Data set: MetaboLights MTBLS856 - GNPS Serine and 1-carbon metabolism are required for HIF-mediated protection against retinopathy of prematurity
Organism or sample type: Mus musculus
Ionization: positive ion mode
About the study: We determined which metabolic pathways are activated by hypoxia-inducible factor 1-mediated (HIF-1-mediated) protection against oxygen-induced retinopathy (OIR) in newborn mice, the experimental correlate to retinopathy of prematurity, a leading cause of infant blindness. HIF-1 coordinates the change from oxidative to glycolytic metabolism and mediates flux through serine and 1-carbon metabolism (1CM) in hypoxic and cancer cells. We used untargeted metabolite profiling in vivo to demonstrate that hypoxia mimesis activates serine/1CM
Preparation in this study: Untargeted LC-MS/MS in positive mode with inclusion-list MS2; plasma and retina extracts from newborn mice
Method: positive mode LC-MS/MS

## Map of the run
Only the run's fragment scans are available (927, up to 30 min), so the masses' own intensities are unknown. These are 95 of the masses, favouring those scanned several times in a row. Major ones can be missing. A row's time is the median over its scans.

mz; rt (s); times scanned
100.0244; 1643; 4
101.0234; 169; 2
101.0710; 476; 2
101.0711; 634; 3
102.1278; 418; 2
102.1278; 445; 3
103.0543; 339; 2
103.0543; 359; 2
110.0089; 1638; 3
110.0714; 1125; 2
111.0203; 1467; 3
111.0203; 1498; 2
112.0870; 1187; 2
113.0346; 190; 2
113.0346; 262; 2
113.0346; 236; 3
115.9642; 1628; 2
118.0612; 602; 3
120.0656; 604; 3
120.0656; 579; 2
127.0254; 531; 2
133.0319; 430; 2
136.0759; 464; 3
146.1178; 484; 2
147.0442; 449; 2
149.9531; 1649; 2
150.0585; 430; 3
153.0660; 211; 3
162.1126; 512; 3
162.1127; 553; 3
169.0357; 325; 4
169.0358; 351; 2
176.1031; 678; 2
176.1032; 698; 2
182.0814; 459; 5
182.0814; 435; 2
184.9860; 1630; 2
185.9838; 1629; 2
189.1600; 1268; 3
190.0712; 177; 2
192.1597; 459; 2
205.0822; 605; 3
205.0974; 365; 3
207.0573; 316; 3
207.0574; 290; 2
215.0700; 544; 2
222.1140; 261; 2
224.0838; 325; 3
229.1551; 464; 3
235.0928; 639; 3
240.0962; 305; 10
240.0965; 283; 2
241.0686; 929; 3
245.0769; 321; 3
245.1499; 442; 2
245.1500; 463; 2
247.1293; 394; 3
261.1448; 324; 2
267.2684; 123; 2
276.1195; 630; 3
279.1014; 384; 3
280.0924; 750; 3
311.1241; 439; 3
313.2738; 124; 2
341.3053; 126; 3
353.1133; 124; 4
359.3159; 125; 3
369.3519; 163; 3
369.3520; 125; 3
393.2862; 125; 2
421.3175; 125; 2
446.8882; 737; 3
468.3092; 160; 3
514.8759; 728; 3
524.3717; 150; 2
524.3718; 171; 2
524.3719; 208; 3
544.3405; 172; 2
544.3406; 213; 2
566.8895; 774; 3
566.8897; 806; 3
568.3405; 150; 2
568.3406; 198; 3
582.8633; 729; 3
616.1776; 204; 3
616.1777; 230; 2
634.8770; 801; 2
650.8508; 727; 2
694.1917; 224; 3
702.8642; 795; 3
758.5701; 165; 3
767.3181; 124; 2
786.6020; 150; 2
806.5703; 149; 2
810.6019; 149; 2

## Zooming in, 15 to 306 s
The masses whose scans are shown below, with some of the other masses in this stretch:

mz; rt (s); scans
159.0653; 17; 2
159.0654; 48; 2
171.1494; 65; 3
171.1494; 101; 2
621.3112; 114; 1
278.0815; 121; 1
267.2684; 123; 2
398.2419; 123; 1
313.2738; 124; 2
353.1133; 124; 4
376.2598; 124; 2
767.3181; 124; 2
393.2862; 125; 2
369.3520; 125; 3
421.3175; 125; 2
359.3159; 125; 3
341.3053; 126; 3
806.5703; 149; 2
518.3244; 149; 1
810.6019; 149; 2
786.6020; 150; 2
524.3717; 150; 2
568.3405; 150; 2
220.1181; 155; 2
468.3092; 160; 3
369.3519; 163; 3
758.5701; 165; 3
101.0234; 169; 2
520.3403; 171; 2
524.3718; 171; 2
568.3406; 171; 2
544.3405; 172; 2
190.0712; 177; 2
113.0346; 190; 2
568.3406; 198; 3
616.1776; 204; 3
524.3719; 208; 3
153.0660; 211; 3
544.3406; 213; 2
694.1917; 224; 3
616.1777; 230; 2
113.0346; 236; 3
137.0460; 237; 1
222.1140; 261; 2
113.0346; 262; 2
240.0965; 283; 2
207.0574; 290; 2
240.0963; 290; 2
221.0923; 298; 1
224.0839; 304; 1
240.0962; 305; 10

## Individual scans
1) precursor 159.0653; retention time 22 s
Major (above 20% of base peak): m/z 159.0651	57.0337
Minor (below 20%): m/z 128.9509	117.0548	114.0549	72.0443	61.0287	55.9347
The ion is C7H11O4+. Estimated probability 1.00.
Peaks:
  159.0651 = precursor
  117.0548 = C5H9O3+
  61.0287 = C2H5O2+
  57.0337 = C3H5O+

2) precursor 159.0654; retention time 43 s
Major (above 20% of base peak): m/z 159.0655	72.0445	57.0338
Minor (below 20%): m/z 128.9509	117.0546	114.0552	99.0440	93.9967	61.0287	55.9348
The ion is C7H11O4+. Estimated probability 1.00.
Peaks:
  159.0655 = precursor
  117.0546 = C5H9O3+
  99.0440 = C5H7O2+
  61.0287 = C2H5O2+
  57.0338 = C3H5O+

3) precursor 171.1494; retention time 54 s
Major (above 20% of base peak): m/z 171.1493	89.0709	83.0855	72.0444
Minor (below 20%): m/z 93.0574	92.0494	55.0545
C9H19N2O+; most likely C9H18N2O as [M+H]+. No structure assigned. Estimated probability 0.91.
Structure candidates for C9H18N2O [M+H]+, most likely first:
  3-Cyclohexyl-1,1-dimethylurea, CN(C)C(=O)NC1CCCCC1 28%
  not listed 72%
Peaks:
  171.1493 = precursor
  89.0709 = C3H9N2O+
  83.0855 = C6H11+
  72.0444 = C3H6NO+
  55.0545 = C4H7+

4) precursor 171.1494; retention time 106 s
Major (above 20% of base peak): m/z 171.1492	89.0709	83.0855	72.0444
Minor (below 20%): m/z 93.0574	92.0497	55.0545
C9H19N2O+; most likely C9H18N2O as [M+H]+. No structure assigned. Estimated probability 0.90.
Structure candidates for C9H18N2O [M+H]+, most likely first:
  3-Cyclohexyl-1,1-dimethylurea, CN(C)C(=O)NC1CCCCC1 28%
  not listed 72%
Peaks:
  171.1492 = precursor
  92.0497 = C6H6N+
  89.0709 = C3H9N2O+
  83.0855 = C6H11+
  72.0444 = C3H6NO+
  55.0545 = C4H7+

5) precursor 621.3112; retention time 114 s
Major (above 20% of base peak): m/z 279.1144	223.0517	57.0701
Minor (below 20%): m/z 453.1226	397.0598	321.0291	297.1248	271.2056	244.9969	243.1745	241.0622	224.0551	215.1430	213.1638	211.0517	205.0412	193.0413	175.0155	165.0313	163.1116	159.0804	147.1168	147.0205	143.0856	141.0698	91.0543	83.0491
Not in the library, but it fragments like Bis (2,4-di-tert-butylphenyl) pentaerythritol diphosphite (CC(C)(C)c1ccc(OP2OCC3(CO2)COP(Oc2ccc(C(C)(C)C)cc2C(C)(C)C)OC3)c(C(C)(C)C)c1) offset by +15.9949 = +O. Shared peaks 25, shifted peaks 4. Likely C33H50O7P2, observed as [M+H]+. Probably an extra oxygen (hydroxylated or oxidized form); the site is not known. The formula is firmer than the structure.
Peaks:
  453.1226 = C21H27O7P2+
  297.1248 = C15H22O4P+
  279.1144 = C15H20O3P+
  271.2056 = C19H27O+
  243.1745 = C17H23O+
  241.0622 = C11H14O4P+
  223.0517 = C11H12O3P+
  215.1430 = C15H19O+
  213.1638 = C16H21+
  211.0517 = C10H12O3P+
  175.0155 = C6H8O4P+
  165.0313 = C5H10O4P+
  163.1116 = C11H15O+
  159.0804 = C11H11O+
  147.1168 = C11H15+
  147.0205 = C5H8O3P+
  143.0856 = C11H11+
  141.0698 = C11H9+
  91.0543 = C7H7+
  83.0491 = C5H7O+
  57.0701 = C4H9+

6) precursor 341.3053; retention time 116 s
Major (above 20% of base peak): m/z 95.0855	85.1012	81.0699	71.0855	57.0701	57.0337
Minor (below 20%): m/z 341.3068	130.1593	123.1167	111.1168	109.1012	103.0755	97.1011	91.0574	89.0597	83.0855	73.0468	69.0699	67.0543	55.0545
The ion is C21H41O3+. Estimated probability 1.00. Class: Glycerolipids.
Peaks:
  341.3068 = precursor
  109.1012 = C8H13+
  97.1011 = C7H13+
  95.0855 = C7H11+
  85.1012 = C6H13+
  83.0855 = C6H11+
  81.0699 = C6H9+
  71.0855 = C5H11+
  69.0699 = C5H9+
  67.0543 = C5H7+
  57.0701 = C4H9+
  57.0337 = C3H5O+
  55.0545 = C4H7+

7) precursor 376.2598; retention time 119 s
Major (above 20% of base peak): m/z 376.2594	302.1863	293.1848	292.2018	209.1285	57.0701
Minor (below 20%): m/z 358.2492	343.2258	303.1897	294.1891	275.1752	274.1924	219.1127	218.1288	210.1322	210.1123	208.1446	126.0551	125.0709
The ion is C21H34N3O3+. Estimated probability 0.97. Class: Benzene and substituted derivatives.
Peaks:
  376.2594 = precursor
  358.2492 = C21H32N3O2+
  302.1863 = C17H24N3O2+
  292.2018 = C16H26N3O2+
  275.1752 = C16H23N2O2+
  219.1127 = C12H15N2O2+
  218.1288 = C12H16N3O+
  210.1123 = C11H16NO3+
  209.1285 = C11H17N2O2+
  126.0551 = C6H8NO2+
  57.0701 = C4H9+

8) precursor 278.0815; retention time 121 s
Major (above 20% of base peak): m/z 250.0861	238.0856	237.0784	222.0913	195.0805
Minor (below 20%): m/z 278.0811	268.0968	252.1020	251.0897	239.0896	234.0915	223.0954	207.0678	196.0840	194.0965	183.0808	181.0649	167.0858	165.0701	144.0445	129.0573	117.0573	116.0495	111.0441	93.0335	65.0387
Ion formula probably C17H12NO3+. Estimated probability 0.81.
Peaks:
  278.0811 = precursor
  250.0861 = C16H12NO2+
  237.0784 = C15H11NO2+•
  234.0915 = C16H12NO+
  222.0913 = C15H12NO+
  195.0805 = C14H11O+
  194.0965 = C14H12N+
  181.0649 = C13H9O+
  117.0573 = C8H7N+•
  116.0495 = C8H6N+

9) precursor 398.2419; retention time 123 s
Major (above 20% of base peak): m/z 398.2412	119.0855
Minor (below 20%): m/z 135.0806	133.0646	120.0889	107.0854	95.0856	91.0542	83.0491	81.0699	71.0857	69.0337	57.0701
Tentatively CC(C)(C)C(=O)Nc1cc(NC(=O)C(C)(C)C)cc(NC(=O)C(C)(C)C)c1 (C21H33N3O3, [M+Na]+). Estimated probability 0.60. Class: Benzene and substituted derivatives. Another ion of the same compound would help confirm this.
Peaks:
  398.2412 = precursor
  119.0855 = C9H11+
  57.0701 = C4H9+

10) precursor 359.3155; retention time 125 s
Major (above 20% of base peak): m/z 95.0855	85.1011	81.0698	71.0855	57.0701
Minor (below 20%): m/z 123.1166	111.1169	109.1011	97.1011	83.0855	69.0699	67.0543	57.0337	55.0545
C21H42O4, seen as [M+H]+: MG 18:0. Compound class: monoacylglycerol.
Peaks:
  123.1166 = C9H15+
  111.1169 = C8H15+
  109.1011 = C8H13+
  97.1011 = C7H13+
  95.0855 = C7H11+
  85.1011 = C6H13+
  83.0855 = C6H11+
  81.0698 = C6H9+
  71.0855 = C5H11+
  69.0699 = C5H9+
  67.0543 = C5H7+
  57.0701 = C4H9+
  57.0337 = C3H5O+
  55.0545 = C4H7+

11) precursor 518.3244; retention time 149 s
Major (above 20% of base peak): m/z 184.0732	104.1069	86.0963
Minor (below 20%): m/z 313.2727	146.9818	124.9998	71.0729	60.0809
Ion formula probably C24H50NNaO7P+. Another ion of the same compound would help confirm this. Estimated probability 0.63.
Peaks:
  146.9818 = C2H5NaO4P+
  104.1069 = C5H14NO+
  86.0963 = C5H12N+
  60.0809 = C3H10N+

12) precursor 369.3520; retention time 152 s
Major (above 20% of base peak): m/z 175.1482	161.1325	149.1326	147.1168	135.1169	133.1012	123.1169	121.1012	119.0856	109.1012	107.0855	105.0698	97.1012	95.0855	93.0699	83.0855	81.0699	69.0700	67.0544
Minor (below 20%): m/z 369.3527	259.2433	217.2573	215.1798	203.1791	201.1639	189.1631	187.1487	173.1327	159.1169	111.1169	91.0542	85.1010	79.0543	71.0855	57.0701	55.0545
The ion is C27H45+. Estimated probability 1.00. Class: Steroids and steroid derivatives.
Peaks:
  369.3527 = precursor
  215.1798 = C16H23+
  203.1791 = C15H23+
  201.1639 = C15H21+
  189.1631 = C14H21+
  187.1487 = C14H19+
  175.1482 = C13H19+
  173.1327 = C13H17+
  161.1325 = C12H17+
  159.1169 = C12H15+
  149.1326 = C11H17+
  147.1168 = C11H15+
  135.1169 = C10H15+
  133.1012 = C10H13+
  123.1169 = C9H15+
  121.1012 = C9H13+
  119.0856 = C9H11+
  111.1169 = C8H15+
  109.1012 = C8H13+
  107.0855 = C8H11+
  105.0698 = C8H9+
  97.1012 = C7H13+
  95.0855 = C7H11+
  93.0699 = C7H9+
  91.0542 = C7H7+
  85.1010 = C6H13+
  83.0855 = C6H11+
  81.0699 = C6H9+
  79.0543 = C6H7+
  71.0855 = C5H11+
  69.0700 = C5H9+
  67.0544 = C5H7+
  57.0701 = C4H9+
  55.0545 = C4H7+

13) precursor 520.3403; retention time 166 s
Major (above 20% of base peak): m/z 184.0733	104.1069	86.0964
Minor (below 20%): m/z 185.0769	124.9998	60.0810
Level 3: LPC 18:2 | C26H50NO7P | [M+H]+.
Peaks:
  184.0733 = C5H15NO4P+
  124.9998 = C2H6O4P+
  104.1069 = C5H14NO+
  86.0964 = C5H12N+
  60.0810 = C3H10N+

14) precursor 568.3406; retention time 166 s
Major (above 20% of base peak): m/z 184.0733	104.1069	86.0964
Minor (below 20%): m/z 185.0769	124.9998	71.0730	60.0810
[M+H]+ of LPC 22:6, C30H50NO7P (rule-based lipid annotation).
Peaks:
  184.0733 = C5H15NO4P+
  124.9998 = C2H6O4P+
  104.1069 = C5H14NO+
  86.0964 = C5H12N+
  60.0810 = C3H10N+

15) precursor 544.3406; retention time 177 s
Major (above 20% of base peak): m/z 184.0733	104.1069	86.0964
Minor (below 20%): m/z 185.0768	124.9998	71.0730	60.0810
LPC 20:4, C28H50NO7P, [M+H]+; lysophosphatidylcholine by its class-specific fragments.
Peaks:
  184.0733 = C5H15NO4P+
  124.9998 = C2H6O4P+
  104.1069 = C5H14NO+
  86.0964 = C5H12N+
  60.0810 = C3H10N+

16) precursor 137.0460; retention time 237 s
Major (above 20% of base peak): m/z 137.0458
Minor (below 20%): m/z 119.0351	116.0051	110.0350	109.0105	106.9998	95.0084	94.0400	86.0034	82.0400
C5H5N4O+; most likely C5H4N4O as [M+H]+. No structure assigned. Estimated probability 0.99.
Structure candidates for C5H4N4O [M+H]+, most likely first:
  Hypoxanthine, Oc1ncnc2nc[nH]c12 43%
  Allopurinol, Oc1ncnc2n[nH]cc12 7%
  not listed 50%
Peaks:
  137.0458 = precursor
  119.0351 = C5H3N4+
  110.0350 = C4H4N3O+
  94.0400 = C4H4N3+
  82.0400 = C3H4N3+

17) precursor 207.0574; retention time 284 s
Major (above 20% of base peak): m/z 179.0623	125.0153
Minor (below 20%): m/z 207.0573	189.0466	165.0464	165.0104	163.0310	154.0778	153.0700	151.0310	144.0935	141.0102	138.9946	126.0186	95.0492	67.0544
The ion is C12H12ClO+. May be an in-source fragment. Estimated probability 0.99.
Peaks:
  207.0573 = precursor
  189.0466 = C12H10Cl+
  179.0623 = C11H12Cl+
  165.0104 = C9H6ClO+
  163.0310 = C10H8Cl+
  151.0310 = C9H8Cl+
  141.0102 = C7H6ClO+
  138.9946 = C7H4ClO+
  125.0153 = C7H6Cl+
  67.0544 = C5H7+

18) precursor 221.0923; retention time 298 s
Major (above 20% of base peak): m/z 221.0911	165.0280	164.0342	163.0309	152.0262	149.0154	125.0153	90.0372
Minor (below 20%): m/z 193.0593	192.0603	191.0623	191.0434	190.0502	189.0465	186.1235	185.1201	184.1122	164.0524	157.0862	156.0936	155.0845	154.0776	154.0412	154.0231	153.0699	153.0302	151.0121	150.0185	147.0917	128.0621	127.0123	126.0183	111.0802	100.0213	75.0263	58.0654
[M+H-H2O]+ of C13H16ClNO, probably Ketamine, CNC1(c2ccccc2Cl)CCCCC1=O. Estimated probability 0.79. Class: Benzene and substituted derivatives. The selected precursor is its M+1 isotope peak.

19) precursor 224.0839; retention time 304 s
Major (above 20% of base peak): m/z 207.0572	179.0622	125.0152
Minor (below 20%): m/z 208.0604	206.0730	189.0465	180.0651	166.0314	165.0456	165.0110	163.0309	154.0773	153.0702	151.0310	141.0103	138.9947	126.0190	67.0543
The ion is C12H15ClNO+. Estimated probability 1.00. Class: Benzene and substituted derivatives.
Peaks:
  207.0572 = C12H12ClO+
  206.0730 = C12H13ClN+
  189.0465 = C12H10Cl+
  179.0622 = C11H12Cl+
  165.0110 = C9H6ClO+
  163.0309 = C10H8Cl+
  151.0310 = C9H8Cl+
  138.9947 = C7H4ClO+
  125.0152 = C7H6Cl+
  67.0543 = C5H7+

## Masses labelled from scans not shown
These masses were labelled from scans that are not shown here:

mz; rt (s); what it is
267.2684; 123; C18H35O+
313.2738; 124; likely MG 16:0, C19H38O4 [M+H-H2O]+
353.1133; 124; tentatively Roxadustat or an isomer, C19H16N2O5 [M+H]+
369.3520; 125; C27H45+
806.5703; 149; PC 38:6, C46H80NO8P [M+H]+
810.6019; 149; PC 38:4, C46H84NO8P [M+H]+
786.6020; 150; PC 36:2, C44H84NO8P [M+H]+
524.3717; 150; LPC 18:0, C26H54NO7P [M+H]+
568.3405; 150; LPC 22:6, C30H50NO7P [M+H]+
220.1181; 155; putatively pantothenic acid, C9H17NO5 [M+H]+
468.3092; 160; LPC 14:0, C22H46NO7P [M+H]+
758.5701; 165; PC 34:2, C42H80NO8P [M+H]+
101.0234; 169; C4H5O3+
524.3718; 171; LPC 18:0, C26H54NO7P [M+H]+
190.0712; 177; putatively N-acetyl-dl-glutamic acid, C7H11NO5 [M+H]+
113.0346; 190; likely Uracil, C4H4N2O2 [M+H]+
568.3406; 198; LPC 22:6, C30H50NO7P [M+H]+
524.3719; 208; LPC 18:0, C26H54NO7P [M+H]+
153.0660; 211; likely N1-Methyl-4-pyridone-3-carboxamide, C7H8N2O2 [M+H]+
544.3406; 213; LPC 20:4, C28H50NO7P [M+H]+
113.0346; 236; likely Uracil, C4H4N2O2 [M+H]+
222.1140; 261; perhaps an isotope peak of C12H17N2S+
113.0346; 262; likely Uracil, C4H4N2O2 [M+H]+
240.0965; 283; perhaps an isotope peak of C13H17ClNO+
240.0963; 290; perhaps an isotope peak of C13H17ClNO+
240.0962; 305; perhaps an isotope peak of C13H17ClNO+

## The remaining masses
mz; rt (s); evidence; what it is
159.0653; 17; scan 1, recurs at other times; C7H11O4+ (perhaps background, or a peak's tail)
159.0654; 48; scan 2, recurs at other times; C7H11O4+ (perhaps background, or a peak's tail)
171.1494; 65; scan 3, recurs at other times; probably C9H18N2O [M+H]+ (perhaps background, or a peak's tail)
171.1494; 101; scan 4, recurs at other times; probably C9H18N2O [M+H]+ (perhaps background, or a peak's tail)
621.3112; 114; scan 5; probably C33H50O7P2 [M+H]+
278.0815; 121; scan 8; tentatively C17H12NO3+
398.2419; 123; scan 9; tentatively CC(C)(C)C(=O)Nc1cc(NC(=O)C(C)(C)C)cc(NC(=O)C(C)(C)C)c1, C21H33N3O3 [M+Na]+, usually a lab contaminant
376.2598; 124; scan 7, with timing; probably [M+H]+ of the molecule that gives 398.2419 (C21H33N3O3), usually a lab contaminant
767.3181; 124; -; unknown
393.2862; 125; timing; probably [M+NH4]+ of the molecule that gives 398.2419 (C21H33N3O3), usually a lab contaminant
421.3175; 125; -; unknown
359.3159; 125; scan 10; putatively MG 18:0, C21H42O4 [M+H]+
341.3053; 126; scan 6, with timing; probably [M+H-H2O]+ of the molecule that gives 359.3159 (putatively MG 18:0)
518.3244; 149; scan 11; tentatively C24H50NNaO7P+
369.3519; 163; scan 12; C27H45+
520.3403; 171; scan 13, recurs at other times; LPC 18:2, C26H50NO7P [M+H]+ (perhaps background, or a peak's tail)
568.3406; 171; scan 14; LPC 22:6, C30H50NO7P [M+H]+
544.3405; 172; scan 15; LPC 20:4, C28H50NO7P [M+H]+
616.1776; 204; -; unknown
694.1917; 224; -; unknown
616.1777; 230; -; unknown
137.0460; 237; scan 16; probably C5H4N4O [M+H]+
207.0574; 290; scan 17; C12H12ClO+
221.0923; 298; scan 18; perhaps an isotope peak of C13H15ClN+
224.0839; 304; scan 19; C12H15ClNO+

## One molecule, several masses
- At 123 s, 3 masses probably come from one molecule, tentatively CC(C)(C)C(=O)Nc1cc(NC(=O)C(C)(C)C)cc(NC(=O)C(C)(C)C)c1 (C21H33N3O3), usually a lab contaminant: 398.2419 [M+Na]+, 376.2598 [M+H]+ and 393.2862 [M+NH4]+.
- At 125 s, 2 masses probably come from one molecule, putatively MG 18:0 (C21H42O4): 359.3159 [M+H]+ and 341.3053 [M+H-H2O]+.